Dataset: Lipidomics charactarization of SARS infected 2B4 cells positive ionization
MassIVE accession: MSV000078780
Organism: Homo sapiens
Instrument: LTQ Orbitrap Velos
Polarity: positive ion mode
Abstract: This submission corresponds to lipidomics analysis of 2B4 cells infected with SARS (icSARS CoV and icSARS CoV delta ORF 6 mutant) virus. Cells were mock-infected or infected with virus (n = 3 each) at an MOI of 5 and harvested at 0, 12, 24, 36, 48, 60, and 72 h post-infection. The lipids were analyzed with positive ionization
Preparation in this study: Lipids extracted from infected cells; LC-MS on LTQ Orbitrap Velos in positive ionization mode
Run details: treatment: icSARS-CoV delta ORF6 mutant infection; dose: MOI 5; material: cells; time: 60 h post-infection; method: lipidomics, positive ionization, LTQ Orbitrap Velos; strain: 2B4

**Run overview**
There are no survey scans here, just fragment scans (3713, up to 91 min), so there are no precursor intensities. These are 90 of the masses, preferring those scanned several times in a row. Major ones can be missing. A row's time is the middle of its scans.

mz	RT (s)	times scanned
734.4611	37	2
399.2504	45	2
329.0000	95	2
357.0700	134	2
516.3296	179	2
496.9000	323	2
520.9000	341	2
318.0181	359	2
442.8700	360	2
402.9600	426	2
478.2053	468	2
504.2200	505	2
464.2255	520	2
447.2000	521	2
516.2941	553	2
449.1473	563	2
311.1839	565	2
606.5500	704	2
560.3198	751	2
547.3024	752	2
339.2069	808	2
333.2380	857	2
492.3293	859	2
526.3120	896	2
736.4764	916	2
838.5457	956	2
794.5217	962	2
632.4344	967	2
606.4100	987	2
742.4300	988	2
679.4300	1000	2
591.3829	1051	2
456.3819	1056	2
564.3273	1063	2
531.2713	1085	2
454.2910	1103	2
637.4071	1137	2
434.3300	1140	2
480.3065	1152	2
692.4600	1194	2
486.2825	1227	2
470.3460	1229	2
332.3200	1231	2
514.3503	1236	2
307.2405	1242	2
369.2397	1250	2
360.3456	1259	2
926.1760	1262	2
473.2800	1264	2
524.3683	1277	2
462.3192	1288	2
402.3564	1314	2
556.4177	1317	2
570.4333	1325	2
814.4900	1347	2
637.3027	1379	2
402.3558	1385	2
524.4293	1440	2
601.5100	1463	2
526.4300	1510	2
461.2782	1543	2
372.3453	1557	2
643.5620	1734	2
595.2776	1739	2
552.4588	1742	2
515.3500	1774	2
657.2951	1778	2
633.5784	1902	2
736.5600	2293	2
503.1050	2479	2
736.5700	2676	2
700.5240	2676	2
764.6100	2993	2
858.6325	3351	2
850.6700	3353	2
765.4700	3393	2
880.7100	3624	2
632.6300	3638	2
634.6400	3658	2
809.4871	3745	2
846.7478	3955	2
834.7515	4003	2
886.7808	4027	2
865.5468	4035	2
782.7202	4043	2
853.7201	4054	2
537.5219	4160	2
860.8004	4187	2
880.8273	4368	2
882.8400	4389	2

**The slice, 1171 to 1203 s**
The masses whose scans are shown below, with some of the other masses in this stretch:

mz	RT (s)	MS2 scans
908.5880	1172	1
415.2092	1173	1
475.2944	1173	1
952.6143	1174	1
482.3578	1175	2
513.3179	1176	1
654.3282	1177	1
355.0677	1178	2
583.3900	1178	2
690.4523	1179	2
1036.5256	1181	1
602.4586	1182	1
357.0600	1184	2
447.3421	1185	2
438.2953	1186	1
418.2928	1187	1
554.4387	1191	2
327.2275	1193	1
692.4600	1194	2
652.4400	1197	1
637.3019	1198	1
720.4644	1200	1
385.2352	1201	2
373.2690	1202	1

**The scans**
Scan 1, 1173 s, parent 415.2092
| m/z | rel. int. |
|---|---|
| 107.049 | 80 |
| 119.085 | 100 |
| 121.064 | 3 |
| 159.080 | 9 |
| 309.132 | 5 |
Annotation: Ion formula C24H31O6+; adduct and structure open. Confidence 0.99.
Annotated peaks:
  107.049 C7H7O+
  119.085 C9H11+
  159.080 C11H11O+
  309.132 C16H21O6+

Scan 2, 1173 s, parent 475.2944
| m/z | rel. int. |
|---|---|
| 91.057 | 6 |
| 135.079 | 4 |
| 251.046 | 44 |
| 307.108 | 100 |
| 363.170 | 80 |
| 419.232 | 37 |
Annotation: C28H44O4P+; most likely C28H43O4P as [M+H]+. No structure assigned. Confidence 0.99. Class: Organic phosphoric acids and derivatives.
Possible structures for C28H43O4P [M+H]+ (probability):
  0.35 bis(2,4-ditert-butylphenyl) hydrogen phosphate, CC(C)(C)c1ccc(OP(=O)(O)Oc2ccc(C(C)(C)C)cc2C(C)(C)C)c(C(C)(C)C)c1
  0.65 none of these
Annotated peaks:
  251.046 C12H12O4P+
  307.108 C16H20O4P+
  363.170 C20H28O4P+
  419.232 C24H36O4P+

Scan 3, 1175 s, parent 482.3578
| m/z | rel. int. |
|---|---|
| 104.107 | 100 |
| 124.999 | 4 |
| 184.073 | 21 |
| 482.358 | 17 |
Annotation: Likely the lipid LPC O-16:0 (C24H52NO6P, [M+H]+). Confidence 0.84.
Annotated peaks:
  104.107 C5H14NO+
  124.999 C2H6O4P+
  184.073 C5H15NO4P+
  482.358 C24H53NO6P+ precursor

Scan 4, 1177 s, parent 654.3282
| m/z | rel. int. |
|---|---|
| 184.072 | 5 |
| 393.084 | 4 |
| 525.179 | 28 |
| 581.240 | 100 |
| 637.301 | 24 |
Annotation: Ion formula probably C33H54NO8P2+. Confidence 0.58.
Possible structures for C33H50O8P2 [M+NH4]+ (probability):
  0.33 CC(C)(C)c1ccc(OP2(=O)OCC3(CO2)COP(=O)(Oc2ccc(C(C)(C)C)cc2C(C)(C)C)OC3)c(C(C)(C)C)c1
  0.67 none of these
Annotated peaks:
  184.072 C5H15NO4P+
  525.179 C25H35O8P2+
  581.240 C29H43O8P2+
  637.301 C33H51O8P2+

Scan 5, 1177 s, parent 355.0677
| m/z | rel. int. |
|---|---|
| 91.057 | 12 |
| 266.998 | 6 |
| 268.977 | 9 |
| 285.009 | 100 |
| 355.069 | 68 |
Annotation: Reads as siloxane background ion. Confidence 0.95.

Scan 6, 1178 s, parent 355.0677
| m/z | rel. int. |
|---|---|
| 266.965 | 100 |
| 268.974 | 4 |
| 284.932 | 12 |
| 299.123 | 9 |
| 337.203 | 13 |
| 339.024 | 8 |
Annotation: Reads as inorganic or metal-containing ion. A better scan would help confirm this. Confidence 0.78.

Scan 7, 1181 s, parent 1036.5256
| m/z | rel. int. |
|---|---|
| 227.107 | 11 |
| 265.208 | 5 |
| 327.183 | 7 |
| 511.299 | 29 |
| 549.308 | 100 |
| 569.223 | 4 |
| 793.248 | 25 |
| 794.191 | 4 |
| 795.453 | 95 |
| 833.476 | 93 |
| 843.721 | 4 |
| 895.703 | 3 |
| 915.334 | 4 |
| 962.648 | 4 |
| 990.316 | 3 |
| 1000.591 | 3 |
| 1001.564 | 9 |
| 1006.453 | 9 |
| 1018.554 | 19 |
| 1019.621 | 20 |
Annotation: Ion formula probably C49H82NO22+. A better scan would help confirm this. Confidence 0.74.
Annotated peaks:
  511.299 C38H39O+
  795.453 C35H71O19+
  833.476 C41H71NO16+•

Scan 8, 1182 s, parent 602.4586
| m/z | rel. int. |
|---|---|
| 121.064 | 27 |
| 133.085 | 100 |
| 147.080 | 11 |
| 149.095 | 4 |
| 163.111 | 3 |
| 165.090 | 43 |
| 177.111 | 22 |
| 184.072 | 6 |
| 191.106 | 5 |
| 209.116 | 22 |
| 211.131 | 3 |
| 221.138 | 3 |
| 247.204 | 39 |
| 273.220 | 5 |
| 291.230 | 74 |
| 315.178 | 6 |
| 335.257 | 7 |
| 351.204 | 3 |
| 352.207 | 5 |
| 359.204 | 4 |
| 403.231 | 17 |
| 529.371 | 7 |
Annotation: C33H64NO8+; most likely C33H60O8 as [M+NH4]+. No structure assigned. Confidence 0.94. Class: Phenol ethers.
Annotated peaks:
  121.064 C8H9O+
  147.080 C10H11O+
  165.090 C10H13O2+
  191.106 C12H15O2+
  209.116 C12H17O3+
  247.204 C17H27O+
  273.220 C19H29O+
  291.230 C19H31O2+
  315.178 C16H27O6+
  403.231 C20H35O8+
  529.371 C29H53O8+

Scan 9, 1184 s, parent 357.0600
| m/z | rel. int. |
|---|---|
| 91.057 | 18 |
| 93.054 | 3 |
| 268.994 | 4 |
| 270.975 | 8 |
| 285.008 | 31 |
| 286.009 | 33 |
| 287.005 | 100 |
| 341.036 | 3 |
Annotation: Reads as inorganic or metal-containing ion. A better scan would help confirm this. Confidence 0.78.

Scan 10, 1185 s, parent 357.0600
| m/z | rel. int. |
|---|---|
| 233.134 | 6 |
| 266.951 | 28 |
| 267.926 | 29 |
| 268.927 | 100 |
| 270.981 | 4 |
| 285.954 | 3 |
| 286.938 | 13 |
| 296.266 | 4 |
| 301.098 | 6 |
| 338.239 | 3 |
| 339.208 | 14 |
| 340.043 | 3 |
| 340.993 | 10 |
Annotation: Reads as inorganic or metal-containing ion. A better scan would help confirm this. Confidence 0.78.

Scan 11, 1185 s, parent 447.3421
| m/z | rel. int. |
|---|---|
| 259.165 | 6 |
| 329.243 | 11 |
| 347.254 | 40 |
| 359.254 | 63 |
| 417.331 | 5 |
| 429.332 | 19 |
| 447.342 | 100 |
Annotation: Ion formula probably C26H48NaO4+. A better scan would help confirm this. Confidence 0.79.
Possible structures for C26H48O4 [M+Na]+ (probability):
  0.10 DINCH, CC(C)CCCCCCOC(=O)C1CCCCC1C(=O)OCCCCCCC(C)C
  0.90 none of these
Annotated peaks:
  259.165 C15H24NaO2+
  329.243 C20H34NaO2+
  347.254 C20H36NaO3+
  359.254 C21H36NaO3+
  417.331 C25H46NaO3+
  429.332 C26H46NaO3+
  447.342 C26H48NaO4+ precursor

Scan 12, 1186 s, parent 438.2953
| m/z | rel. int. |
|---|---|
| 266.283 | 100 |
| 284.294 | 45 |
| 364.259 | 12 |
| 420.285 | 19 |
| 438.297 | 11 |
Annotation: Lipid LPE O-16:1 (C21H44NO6P, [M+H]+), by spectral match. (ether lysophosphatidylethanolamine).
Annotated peaks:
  266.283 C18H36N+
  284.294 C18H38NO+
  364.259 C18H39NO4P+
  420.285 C21H43NO5P+
  438.297 C21H45NO6P+ precursor

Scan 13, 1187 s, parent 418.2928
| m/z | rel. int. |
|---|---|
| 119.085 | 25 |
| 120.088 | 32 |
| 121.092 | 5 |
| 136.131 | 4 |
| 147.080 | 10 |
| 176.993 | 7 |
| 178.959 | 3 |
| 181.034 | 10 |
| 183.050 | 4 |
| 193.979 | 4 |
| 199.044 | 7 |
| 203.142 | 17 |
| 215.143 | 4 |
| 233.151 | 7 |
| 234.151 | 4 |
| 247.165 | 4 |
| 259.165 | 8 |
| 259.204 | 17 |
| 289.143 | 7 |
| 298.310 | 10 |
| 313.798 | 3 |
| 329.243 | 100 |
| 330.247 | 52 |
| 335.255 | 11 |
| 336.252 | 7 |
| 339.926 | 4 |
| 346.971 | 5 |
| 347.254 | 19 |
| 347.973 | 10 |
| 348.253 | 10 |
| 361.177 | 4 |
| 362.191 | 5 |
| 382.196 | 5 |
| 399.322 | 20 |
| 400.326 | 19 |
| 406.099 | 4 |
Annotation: Ion formula probably C25H40NO4+. A better scan would help confirm this.

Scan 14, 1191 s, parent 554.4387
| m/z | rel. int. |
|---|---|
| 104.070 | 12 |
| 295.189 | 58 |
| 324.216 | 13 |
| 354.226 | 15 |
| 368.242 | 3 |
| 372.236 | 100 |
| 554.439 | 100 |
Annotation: Ion formula probably C32H60NO6+. A better scan would help confirm this. Confidence 0.78.
Annotated peaks:
  104.070 C4H10NO2+
  295.189 C17H27O4+
  324.216 C18H30NO4+
  354.226 C19H32NO5+
  372.236 C19H34NO6+
  554.439 C32H60NO6+ precursor

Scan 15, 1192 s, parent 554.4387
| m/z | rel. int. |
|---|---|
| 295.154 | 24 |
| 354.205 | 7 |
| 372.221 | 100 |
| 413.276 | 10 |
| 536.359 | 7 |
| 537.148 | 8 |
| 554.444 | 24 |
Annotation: Ion formula C32H60NO6+; adduct and structure open. A better scan would help confirm this. Much of the strong signal is not assigned to this ion.

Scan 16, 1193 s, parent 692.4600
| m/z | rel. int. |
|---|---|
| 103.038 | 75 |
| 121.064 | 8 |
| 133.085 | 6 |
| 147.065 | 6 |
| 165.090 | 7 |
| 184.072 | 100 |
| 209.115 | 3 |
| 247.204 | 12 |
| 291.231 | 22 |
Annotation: Level 4: C39H67NO7P+.
Annotated peaks:
  103.038 C4H7O3+
  121.064 C8H9O+
  147.065 C6H11O4+
  165.090 C10H13O2+
  184.072 C5H15NO4P+
  247.204 C17H27O+
  291.231 C19H31O2+

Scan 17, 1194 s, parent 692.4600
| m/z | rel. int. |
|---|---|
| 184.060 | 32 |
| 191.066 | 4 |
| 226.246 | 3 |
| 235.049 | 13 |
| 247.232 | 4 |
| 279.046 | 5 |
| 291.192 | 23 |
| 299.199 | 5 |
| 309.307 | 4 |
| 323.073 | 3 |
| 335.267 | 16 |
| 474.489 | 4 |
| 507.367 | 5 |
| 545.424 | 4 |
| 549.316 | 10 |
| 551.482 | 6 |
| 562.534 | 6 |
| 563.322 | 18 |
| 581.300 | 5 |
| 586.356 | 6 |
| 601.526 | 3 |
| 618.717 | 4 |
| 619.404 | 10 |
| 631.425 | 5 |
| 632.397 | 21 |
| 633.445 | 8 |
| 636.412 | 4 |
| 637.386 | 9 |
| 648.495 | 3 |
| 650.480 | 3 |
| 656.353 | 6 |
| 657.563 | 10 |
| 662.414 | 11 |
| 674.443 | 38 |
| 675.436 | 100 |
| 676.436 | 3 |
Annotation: C41H62N3O6+; most likely C41H61N3O6 as [M+H]+. No structure assigned. Confidence 0.76.
Annotated peaks:
  184.060 C8H10NO4+
  191.066 C6H11N2O5+
  291.192 C16H25N3O2+•
  299.199 C20H27O2+
  335.267 C20H35N2O2+
  507.367 C30H51O6+
  549.316 C32H43N3O5+•
  563.322 C34H45NO6+•
  662.414 C39H56N3O6+
  675.436 C41H59N2O6+

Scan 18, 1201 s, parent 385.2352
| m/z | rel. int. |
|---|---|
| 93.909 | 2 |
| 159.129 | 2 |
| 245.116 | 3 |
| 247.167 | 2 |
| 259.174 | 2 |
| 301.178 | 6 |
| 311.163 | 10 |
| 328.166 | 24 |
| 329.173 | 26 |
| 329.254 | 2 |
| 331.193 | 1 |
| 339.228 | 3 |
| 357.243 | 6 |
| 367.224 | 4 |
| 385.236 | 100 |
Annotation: Ion formula C24H33O4+; adduct and structure open. Confidence 0.98.
Annotated peaks:
  245.116 C15H17O3+
  301.178 C19H25O3+
  311.163 C20H23O3+
  328.166 C20H24O4+•
  329.173 C20H25O4+
  367.224 C24H31O3+
  385.236 C24H33O4+ precursor

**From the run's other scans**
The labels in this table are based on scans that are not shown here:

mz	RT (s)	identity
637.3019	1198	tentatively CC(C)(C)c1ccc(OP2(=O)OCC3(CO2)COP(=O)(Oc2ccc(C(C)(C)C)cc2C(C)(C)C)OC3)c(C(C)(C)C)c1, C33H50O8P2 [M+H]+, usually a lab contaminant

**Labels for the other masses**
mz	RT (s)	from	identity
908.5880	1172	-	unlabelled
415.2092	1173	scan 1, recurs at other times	C24H31O6+ (perhaps background, or a peak's tail)
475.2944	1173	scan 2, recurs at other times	probably C28H43O4P [M+H]+ (perhaps background, or a peak's tail)
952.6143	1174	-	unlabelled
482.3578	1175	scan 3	likely LPC O-16:0, C24H52NO6P [M+H]+
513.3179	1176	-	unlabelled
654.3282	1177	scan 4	tentatively C33H54NO8P2+
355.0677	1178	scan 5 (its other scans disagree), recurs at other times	probably a siloxane background ion (perhaps background, or a peak's tail)
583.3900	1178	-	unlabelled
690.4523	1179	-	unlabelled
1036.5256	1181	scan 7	tentatively C49H82NO22+
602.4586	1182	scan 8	probably C33H60O8 [M+NH4]+
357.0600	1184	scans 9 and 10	probably an inorganic or metal-containing ion
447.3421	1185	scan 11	tentatively C26H48NaO4+
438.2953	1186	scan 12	putatively LPE O-16:1, C21H44NO6P [M+H]+
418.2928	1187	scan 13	tentatively C25H40NO4+
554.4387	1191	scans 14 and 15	tentatively C32H60NO6+
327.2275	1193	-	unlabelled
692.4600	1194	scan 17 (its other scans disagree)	probably C41H61N3O6 [M+H]+
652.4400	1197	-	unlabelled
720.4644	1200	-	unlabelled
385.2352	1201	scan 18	C24H33O4+
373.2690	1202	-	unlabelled